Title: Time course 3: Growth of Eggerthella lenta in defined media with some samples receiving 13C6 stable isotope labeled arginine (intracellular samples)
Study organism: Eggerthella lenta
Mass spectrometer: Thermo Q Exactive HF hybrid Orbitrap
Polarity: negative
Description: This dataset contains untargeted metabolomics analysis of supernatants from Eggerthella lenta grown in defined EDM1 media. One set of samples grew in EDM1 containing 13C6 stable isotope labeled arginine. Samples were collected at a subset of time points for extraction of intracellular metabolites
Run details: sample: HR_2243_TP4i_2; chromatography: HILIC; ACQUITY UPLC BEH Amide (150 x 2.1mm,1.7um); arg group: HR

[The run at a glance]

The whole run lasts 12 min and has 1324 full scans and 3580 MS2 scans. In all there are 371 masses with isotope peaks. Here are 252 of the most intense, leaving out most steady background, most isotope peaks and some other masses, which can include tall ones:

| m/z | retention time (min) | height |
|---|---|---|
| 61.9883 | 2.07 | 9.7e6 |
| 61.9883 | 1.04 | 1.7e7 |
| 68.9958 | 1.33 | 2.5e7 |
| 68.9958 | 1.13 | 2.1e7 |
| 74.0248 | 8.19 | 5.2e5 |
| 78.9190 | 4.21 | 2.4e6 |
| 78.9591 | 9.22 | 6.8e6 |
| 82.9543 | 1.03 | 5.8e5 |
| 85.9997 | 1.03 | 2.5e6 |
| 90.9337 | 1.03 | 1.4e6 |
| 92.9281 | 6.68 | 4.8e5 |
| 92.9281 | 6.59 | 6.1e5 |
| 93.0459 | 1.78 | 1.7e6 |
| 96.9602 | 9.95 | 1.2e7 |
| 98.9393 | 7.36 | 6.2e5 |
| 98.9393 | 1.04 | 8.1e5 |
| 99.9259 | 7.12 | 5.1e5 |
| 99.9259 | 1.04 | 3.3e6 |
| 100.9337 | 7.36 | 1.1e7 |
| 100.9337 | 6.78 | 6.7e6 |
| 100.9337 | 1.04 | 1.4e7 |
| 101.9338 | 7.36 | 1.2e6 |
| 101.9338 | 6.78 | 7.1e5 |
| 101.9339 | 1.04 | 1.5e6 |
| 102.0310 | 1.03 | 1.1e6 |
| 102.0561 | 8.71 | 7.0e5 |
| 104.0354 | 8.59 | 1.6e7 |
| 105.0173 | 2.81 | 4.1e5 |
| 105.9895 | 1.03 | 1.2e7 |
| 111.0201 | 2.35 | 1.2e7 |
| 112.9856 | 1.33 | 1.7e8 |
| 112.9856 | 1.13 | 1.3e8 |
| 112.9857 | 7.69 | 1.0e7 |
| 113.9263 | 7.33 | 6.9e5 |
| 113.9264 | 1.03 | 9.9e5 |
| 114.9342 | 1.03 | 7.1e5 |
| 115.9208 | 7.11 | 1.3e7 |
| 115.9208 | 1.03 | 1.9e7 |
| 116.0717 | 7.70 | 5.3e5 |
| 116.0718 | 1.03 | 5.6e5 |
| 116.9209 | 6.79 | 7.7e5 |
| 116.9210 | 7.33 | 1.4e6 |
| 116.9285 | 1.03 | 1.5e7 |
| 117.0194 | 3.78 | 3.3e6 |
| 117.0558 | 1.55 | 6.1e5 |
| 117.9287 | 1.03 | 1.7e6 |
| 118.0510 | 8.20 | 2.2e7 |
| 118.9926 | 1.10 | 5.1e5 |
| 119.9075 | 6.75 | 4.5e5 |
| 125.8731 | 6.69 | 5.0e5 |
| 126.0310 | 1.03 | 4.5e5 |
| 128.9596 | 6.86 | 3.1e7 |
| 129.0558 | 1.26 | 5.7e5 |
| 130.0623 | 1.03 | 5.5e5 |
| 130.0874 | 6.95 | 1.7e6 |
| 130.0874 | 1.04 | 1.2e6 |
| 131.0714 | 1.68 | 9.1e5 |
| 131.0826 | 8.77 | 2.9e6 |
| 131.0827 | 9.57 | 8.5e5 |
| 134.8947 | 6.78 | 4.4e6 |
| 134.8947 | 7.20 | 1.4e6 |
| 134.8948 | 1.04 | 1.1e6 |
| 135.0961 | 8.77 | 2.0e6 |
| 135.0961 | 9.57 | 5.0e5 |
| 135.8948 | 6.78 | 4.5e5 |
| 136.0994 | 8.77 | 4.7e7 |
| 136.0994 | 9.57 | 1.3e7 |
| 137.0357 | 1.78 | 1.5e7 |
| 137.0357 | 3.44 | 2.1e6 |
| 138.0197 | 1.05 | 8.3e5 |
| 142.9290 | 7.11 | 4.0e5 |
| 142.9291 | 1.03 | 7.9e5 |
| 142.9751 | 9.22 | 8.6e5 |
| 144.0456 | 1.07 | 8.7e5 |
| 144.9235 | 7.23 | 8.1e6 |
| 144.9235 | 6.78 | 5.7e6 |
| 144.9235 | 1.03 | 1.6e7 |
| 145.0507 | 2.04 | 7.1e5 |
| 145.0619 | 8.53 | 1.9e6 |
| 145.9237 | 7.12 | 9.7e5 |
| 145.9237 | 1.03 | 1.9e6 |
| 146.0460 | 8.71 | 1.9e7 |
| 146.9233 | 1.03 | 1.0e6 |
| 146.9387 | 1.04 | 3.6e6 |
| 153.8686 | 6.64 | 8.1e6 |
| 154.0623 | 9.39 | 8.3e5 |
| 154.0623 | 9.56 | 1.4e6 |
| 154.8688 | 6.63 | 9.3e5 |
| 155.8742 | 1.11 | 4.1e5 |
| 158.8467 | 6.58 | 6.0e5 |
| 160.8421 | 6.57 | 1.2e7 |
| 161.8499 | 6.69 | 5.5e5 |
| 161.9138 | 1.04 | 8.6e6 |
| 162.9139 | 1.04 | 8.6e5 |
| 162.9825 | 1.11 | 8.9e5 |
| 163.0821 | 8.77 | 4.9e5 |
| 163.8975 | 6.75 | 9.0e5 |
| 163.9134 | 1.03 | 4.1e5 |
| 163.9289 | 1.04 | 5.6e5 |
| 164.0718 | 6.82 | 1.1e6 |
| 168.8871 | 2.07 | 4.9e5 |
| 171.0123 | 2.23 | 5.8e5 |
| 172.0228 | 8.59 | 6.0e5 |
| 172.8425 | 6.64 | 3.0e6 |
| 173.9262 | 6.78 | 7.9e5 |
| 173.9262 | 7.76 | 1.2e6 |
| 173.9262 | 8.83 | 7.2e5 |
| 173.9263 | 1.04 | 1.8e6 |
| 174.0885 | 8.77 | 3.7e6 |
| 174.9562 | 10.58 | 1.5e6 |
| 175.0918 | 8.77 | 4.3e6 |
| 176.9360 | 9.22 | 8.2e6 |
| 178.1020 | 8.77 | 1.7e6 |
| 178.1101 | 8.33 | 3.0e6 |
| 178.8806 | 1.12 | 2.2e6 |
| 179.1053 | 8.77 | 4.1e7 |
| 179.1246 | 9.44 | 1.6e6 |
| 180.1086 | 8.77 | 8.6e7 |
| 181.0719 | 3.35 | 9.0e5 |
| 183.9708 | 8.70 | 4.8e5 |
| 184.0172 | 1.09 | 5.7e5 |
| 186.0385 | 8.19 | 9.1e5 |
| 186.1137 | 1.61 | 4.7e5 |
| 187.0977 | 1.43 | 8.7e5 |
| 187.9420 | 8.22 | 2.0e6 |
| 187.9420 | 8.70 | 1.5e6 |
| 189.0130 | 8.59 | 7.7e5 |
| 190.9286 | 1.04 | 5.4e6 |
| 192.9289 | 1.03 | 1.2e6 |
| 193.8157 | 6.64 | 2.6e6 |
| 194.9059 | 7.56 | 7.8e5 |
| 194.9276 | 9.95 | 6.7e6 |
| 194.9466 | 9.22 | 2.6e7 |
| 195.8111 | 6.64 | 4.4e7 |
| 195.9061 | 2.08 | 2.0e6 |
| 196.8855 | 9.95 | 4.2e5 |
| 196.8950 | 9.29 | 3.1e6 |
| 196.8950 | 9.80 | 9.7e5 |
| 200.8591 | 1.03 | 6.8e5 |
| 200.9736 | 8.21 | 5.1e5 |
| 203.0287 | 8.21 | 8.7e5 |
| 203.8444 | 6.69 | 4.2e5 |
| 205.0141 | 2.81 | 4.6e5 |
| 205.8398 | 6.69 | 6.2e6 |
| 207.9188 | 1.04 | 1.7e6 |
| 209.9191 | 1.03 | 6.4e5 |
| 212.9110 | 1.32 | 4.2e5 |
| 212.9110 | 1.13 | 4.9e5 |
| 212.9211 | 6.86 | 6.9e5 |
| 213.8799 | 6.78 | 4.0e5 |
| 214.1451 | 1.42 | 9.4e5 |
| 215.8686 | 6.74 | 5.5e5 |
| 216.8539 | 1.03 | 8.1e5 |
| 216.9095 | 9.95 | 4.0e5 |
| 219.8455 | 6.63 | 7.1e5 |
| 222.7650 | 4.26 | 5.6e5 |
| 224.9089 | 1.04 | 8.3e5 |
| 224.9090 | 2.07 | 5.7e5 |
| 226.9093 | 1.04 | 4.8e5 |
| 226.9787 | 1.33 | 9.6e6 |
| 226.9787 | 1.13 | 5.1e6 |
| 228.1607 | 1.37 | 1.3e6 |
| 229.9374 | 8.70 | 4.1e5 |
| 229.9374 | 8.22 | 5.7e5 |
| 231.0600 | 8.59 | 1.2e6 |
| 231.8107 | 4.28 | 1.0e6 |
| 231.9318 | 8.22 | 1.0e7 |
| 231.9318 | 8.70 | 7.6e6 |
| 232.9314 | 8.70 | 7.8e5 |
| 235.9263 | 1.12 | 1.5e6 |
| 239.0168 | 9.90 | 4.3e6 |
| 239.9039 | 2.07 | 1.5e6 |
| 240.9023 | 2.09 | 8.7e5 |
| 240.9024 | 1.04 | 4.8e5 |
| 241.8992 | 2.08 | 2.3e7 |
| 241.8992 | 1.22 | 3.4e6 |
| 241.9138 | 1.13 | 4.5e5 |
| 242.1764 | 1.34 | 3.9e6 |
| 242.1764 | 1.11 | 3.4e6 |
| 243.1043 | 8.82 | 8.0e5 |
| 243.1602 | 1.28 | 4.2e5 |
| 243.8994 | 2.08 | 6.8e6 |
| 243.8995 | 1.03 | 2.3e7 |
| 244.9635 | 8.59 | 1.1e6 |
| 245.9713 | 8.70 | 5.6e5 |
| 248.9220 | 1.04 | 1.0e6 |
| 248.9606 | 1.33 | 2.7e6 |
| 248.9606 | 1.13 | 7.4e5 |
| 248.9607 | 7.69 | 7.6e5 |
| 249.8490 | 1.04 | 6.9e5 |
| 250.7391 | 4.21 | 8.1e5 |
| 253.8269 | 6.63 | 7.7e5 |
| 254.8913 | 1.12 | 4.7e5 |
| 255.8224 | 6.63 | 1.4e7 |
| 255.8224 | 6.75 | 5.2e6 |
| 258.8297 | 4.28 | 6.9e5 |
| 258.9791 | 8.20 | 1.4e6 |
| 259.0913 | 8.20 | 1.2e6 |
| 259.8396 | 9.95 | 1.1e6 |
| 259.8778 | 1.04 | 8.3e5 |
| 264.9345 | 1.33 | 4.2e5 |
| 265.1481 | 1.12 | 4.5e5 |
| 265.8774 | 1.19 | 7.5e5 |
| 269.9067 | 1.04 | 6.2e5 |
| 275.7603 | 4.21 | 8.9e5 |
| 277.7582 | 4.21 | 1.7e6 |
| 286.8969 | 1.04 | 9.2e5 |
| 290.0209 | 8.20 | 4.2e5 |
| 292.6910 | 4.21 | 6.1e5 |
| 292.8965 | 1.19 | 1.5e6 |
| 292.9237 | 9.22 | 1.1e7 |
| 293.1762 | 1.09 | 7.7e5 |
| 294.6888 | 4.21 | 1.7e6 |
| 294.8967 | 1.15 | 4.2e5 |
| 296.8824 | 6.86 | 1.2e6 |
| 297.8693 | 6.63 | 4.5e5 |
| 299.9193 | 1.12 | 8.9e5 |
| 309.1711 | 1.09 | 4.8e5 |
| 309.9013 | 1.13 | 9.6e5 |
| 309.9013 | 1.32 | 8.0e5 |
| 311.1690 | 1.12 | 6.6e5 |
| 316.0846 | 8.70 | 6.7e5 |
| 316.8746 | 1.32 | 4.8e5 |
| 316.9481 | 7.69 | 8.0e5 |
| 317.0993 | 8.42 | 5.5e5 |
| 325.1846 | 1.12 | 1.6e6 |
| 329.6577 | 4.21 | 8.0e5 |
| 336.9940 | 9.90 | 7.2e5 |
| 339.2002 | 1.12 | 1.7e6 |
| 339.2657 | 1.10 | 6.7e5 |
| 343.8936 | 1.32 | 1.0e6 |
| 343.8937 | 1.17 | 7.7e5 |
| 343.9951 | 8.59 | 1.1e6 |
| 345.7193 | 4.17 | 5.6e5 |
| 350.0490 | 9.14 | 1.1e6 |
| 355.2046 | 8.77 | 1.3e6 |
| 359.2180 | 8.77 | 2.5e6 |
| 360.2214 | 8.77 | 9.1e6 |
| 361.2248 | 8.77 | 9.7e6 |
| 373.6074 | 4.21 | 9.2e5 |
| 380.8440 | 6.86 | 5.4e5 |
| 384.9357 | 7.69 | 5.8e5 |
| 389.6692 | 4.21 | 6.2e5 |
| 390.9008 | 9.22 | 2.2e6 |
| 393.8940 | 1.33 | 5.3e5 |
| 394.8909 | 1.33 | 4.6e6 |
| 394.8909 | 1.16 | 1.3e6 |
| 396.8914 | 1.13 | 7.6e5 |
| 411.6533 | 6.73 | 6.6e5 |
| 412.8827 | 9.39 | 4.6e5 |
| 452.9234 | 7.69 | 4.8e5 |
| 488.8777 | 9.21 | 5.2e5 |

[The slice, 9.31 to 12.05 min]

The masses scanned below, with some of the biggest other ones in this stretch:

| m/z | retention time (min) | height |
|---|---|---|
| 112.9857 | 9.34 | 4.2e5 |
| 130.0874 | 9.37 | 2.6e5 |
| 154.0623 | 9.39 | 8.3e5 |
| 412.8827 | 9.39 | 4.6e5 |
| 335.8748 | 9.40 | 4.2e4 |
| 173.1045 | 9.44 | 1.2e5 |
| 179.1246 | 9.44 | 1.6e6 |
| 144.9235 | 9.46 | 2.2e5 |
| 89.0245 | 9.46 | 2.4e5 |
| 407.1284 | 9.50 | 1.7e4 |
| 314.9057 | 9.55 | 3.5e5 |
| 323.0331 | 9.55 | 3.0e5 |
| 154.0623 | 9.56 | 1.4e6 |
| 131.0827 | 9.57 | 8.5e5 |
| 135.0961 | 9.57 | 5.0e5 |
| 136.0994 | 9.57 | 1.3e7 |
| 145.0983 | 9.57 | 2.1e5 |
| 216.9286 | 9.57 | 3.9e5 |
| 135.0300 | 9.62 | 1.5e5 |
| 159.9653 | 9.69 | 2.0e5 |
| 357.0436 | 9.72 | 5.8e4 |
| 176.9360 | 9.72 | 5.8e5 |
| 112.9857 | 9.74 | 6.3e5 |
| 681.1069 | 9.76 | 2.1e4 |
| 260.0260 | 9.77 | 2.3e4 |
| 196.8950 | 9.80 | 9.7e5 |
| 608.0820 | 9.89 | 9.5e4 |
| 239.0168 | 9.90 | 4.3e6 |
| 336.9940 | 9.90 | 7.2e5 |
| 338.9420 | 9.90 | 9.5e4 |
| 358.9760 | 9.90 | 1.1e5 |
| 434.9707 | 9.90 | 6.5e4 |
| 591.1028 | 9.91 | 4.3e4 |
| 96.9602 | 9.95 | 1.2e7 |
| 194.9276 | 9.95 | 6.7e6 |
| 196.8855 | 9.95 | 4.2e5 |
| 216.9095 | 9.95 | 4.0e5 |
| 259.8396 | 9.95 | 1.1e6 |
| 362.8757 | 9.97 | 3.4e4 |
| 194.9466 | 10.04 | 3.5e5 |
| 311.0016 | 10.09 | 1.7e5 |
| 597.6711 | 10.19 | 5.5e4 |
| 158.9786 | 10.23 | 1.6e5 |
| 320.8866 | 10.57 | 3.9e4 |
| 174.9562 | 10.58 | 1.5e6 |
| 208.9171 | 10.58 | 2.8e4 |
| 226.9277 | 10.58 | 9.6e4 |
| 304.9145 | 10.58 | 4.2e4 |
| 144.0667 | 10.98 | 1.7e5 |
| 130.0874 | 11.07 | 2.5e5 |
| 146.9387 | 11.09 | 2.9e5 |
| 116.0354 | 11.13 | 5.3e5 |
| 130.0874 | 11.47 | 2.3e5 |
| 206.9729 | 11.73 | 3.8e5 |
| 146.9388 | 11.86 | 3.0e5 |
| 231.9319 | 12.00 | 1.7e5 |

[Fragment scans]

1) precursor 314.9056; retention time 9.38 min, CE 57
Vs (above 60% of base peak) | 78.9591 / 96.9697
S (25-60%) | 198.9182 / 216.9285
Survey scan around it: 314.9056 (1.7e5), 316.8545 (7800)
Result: Likely inorganic or metal-containing ion.

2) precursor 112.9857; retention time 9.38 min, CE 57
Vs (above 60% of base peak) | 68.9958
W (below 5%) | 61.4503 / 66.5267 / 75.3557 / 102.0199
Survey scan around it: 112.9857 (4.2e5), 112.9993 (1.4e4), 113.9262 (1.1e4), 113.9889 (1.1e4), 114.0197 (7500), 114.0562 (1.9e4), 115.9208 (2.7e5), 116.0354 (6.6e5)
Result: [M-H]- of C2HF3O2, probably Trifluoroacetic acid, O=C(O)C(F)(F)F. A better scan would help confirm this.
Possible structures for C2HF3O2 [M-H]- (probability):
Trifluoroacetic acid, O=C(O)C(F)(F)F 0.71
none of these 0.29
Fragment ions:
68.9958: CF3- loss of CO2

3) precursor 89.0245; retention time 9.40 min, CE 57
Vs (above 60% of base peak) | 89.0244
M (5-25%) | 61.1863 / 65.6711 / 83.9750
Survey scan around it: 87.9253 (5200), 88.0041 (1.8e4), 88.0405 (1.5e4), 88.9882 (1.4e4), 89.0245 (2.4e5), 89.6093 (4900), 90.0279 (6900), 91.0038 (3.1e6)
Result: Ion formula probably C3H5O3-. A better scan would help confirm this.

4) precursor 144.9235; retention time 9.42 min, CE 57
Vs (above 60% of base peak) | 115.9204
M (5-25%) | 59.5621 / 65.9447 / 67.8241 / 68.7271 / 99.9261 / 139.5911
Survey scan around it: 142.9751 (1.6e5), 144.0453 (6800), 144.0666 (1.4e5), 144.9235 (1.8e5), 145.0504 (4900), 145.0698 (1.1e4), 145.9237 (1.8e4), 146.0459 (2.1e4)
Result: Likely inorganic or metal-containing ion. A better scan would help confirm this.

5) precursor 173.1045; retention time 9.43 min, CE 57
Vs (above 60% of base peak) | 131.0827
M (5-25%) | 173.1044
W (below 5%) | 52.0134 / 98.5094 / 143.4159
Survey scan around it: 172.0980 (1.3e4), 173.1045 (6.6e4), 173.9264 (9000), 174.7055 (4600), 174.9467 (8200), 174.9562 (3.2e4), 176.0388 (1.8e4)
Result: C6H13N4O2-; most likely C6H14N4O2 as [M-H]-. No structure assigned. A better scan would help confirm this.
Possible structures for C6H14N4O2 [M-H]- (probability):
Arginine, NC(N)=NCCCC(N)C(=O)O 0.43
3-amino-5-(diaminomethylideneamino)pentanoic acid, N=C(N)NCCC(N)CC(=O)O 0.03
5-(diaminomethylideneamino)-2-hydroxypentanamide, N=C(N)NCCCC(O)C(N)=O (in silico) 0.03
none of these 0.51
Fragment ions:
173.1044: C6H13N4O2- precursor
131.0827: C5H11N2O2- loss of CH2N2

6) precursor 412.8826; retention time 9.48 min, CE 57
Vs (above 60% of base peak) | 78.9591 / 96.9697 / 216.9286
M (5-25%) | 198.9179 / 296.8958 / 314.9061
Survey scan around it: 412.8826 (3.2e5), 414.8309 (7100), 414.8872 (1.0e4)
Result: Likely inorganic or metal-containing ion.

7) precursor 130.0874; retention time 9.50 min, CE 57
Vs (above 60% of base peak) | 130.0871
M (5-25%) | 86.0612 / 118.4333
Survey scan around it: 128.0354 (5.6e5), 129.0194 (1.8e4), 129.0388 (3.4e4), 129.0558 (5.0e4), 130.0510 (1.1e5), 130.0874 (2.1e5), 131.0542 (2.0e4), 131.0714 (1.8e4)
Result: C6H12NO2-; most likely C6H13NO2 as [M-H]-. No structure assigned. A better scan would help confirm this.
Fragment ions:
130.0871: C6H12NO2- precursor
86.0612: C4H8NO- loss of C2H4O

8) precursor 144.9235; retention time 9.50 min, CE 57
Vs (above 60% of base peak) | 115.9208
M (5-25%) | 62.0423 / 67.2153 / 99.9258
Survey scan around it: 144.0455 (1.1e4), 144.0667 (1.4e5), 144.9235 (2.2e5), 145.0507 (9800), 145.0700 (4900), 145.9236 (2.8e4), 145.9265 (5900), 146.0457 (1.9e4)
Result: Likely inorganic or metal-containing ion.

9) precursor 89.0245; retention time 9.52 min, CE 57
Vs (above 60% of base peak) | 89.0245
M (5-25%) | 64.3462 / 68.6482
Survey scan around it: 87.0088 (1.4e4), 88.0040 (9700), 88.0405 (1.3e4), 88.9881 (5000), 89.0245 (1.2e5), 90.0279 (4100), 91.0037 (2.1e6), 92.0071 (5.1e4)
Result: Ion formula probably C3H5O3-. A better scan would help confirm this.

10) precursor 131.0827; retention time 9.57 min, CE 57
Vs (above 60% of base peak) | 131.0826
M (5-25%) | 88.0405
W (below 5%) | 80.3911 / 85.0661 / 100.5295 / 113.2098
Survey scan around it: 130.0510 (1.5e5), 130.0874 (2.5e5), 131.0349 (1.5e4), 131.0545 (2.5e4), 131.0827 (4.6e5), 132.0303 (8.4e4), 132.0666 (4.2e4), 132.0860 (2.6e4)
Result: C5H11N2O2-; most likely C5H12N2O2 as [M-H]-. No structure assigned.

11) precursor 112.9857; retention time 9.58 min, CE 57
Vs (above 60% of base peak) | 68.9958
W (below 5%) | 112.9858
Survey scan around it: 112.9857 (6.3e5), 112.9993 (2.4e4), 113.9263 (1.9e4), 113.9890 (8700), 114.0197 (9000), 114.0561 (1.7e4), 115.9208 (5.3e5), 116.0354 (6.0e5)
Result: C2F3O2-; most likely C2HF3O2 as [M-H]-. No structure assigned. A better scan would help confirm this.
Possible structures for C2HF3O2 [M-H]- (probability):
Trifluoroacetic acid, O=C(O)C(F)(F)F 0.34
difluoromethyl carbonofluoridate, O=C(F)OC(F)F 0.20
2,2-difluoro-2-hydroxyacetyl fluoride, O=C(F)C(O)(F)F 0.04
none of these 0.42
Fragment ions:
112.9858: C2F3O2- precursor
68.9958: CF3- loss of CO2

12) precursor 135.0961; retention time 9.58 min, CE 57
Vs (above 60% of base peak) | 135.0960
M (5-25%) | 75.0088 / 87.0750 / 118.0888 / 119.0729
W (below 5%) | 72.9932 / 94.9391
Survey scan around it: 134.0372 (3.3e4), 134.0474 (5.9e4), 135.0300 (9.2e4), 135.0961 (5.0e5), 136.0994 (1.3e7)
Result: Not annotated.

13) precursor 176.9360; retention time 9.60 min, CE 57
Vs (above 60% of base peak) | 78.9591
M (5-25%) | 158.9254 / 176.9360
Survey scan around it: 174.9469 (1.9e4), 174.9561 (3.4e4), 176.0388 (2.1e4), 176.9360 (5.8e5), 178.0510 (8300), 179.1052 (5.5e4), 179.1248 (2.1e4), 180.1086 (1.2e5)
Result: Likely inorganic or metal-containing ion. A better scan would help confirm this.

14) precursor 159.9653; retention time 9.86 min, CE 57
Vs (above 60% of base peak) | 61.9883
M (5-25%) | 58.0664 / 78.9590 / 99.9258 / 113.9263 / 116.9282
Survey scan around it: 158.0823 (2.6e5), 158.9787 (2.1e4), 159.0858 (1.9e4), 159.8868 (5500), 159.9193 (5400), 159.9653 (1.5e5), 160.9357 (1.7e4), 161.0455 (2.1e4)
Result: Likely salt cluster ion: H3NO7P-.

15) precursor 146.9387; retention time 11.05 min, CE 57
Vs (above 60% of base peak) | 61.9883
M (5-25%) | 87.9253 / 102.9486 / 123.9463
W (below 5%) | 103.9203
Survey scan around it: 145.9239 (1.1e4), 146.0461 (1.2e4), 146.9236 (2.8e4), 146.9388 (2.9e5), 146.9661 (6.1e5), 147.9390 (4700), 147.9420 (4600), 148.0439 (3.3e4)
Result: Likely inorganic or metal-containing ion. A better scan would help confirm this. The spectrum may be mixed.

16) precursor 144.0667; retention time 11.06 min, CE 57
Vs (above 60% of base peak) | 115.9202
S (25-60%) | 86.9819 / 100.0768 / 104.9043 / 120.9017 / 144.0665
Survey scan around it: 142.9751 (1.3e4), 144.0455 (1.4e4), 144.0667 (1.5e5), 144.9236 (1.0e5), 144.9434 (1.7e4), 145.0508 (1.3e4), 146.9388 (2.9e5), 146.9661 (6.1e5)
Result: C6H10NO3-; most likely C6H11NO3 as [M-H]-. No structure assigned.

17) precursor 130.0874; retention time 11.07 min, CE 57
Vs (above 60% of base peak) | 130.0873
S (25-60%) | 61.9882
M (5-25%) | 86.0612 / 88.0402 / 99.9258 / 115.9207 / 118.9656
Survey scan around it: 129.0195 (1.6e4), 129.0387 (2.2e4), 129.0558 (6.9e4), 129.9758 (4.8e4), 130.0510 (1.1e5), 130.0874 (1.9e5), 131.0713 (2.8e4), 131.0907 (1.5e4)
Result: The ion is C6H12NO2-.

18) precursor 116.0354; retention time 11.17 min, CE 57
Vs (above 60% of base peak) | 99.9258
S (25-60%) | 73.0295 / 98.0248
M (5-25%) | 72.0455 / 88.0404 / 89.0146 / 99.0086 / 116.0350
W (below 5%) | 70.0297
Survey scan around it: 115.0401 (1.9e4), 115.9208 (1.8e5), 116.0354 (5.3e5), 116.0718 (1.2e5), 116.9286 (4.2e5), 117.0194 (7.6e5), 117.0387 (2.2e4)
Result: The ion is C4H6NO3-.
Fragment ions:
116.0350: C4H6NO3- precursor
99.0086: C4H3O3- loss of NH3
98.0248: C4H4NO2- loss of H2O
88.0404: C3H6NO2- loss of CO
73.0295: C3H5O2- loss of HNCO
72.0455: C3H6NO- loss of CO2

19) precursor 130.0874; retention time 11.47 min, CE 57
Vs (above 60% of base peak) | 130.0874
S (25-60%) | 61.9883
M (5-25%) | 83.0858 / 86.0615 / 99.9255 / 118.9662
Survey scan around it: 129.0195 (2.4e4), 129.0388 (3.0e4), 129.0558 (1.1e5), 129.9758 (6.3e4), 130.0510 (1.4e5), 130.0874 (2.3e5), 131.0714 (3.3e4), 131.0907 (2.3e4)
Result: The ion is C6H12NO2-. The spectrum may be mixed.

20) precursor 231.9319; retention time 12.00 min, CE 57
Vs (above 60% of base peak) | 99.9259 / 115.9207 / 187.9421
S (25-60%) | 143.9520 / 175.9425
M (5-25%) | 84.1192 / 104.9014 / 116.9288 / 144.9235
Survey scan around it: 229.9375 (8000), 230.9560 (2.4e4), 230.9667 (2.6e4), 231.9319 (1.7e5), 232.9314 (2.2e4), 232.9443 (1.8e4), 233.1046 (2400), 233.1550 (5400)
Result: Likely inorganic or metal-containing ion.

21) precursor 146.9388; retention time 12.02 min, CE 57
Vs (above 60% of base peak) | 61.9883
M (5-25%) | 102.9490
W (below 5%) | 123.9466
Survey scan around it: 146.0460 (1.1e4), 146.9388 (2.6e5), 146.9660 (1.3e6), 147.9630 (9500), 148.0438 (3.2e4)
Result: Likely inorganic or metal-containing ion. A better scan would help confirm this. The spectrum may be mixed.

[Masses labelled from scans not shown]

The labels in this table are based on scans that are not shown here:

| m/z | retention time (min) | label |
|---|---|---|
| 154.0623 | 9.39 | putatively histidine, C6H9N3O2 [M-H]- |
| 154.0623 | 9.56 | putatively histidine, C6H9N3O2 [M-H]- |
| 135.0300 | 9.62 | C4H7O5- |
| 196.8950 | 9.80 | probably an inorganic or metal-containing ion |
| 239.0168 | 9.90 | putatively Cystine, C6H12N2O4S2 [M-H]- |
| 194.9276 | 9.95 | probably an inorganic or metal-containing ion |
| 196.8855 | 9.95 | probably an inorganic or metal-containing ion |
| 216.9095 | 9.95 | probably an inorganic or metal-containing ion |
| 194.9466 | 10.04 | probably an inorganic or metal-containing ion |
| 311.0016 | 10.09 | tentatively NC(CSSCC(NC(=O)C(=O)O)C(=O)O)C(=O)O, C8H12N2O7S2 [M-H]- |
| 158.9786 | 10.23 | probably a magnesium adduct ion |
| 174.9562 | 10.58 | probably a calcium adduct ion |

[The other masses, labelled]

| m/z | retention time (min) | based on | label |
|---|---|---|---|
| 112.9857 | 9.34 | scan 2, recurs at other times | likely Trifluoroacetic acid, C2HF3O2 [M-H]-, usually a lab contaminant (perhaps background, or a peak's tail) |
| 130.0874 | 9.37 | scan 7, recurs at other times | probably C6H13NO2 [M-H]- (perhaps background, or a peak's tail) |
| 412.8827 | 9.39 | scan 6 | probably an inorganic or metal-containing ion |
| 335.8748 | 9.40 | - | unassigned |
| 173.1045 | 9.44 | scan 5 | probably C6H14N4O2 [M-H]- |
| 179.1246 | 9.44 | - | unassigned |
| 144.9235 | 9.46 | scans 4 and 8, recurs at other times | probably an inorganic or metal-containing ion (perhaps background, or a peak's tail) |
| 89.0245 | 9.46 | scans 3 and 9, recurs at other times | tentatively C3H5O3- (perhaps background, or a peak's tail) |
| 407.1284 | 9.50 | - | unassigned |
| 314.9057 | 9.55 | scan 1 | probably an inorganic or metal-containing ion |
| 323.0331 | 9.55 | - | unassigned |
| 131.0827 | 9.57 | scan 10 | probably C5H12N2O2 [M-H]- |
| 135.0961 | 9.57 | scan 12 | unassigned |
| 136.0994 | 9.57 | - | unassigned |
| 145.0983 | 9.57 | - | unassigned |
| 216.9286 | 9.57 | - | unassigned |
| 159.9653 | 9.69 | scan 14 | probably a salt cluster ion |
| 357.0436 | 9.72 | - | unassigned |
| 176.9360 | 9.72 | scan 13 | probably an inorganic or metal-containing ion |
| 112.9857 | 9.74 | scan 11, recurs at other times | probably C2HF3O2 [M-H]- (perhaps background, or a peak's tail) |
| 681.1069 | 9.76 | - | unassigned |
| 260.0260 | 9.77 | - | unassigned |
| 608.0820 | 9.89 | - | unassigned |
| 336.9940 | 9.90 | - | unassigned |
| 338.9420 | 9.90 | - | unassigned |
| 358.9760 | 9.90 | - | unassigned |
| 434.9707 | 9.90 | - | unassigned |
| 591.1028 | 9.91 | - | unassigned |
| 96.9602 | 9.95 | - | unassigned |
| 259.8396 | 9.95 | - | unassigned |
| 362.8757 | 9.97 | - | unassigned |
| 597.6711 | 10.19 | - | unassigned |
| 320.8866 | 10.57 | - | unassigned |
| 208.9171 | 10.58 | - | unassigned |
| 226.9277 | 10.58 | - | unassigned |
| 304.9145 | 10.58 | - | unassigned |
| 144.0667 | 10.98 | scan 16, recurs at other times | probably C6H11NO3 [M-H]- (perhaps background, or a peak's tail) |
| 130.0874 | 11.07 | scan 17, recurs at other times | probably C6H12NO2- (perhaps background, or a peak's tail) |
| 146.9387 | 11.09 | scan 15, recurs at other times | probably an inorganic or metal-containing ion (perhaps background, or a peak's tail) |
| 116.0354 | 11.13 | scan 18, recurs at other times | C4H6NO3- (perhaps background, or a peak's tail) |
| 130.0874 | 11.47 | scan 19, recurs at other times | probably C6H12NO2- (the spectrum may be mixed) (perhaps background, or a peak's tail) |
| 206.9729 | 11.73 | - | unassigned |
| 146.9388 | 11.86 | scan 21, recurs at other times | probably an inorganic or metal-containing ion (perhaps background, or a peak's tail) |
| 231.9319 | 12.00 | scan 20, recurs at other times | probably an inorganic or metal-containing ion (perhaps background, or a peak's tail) |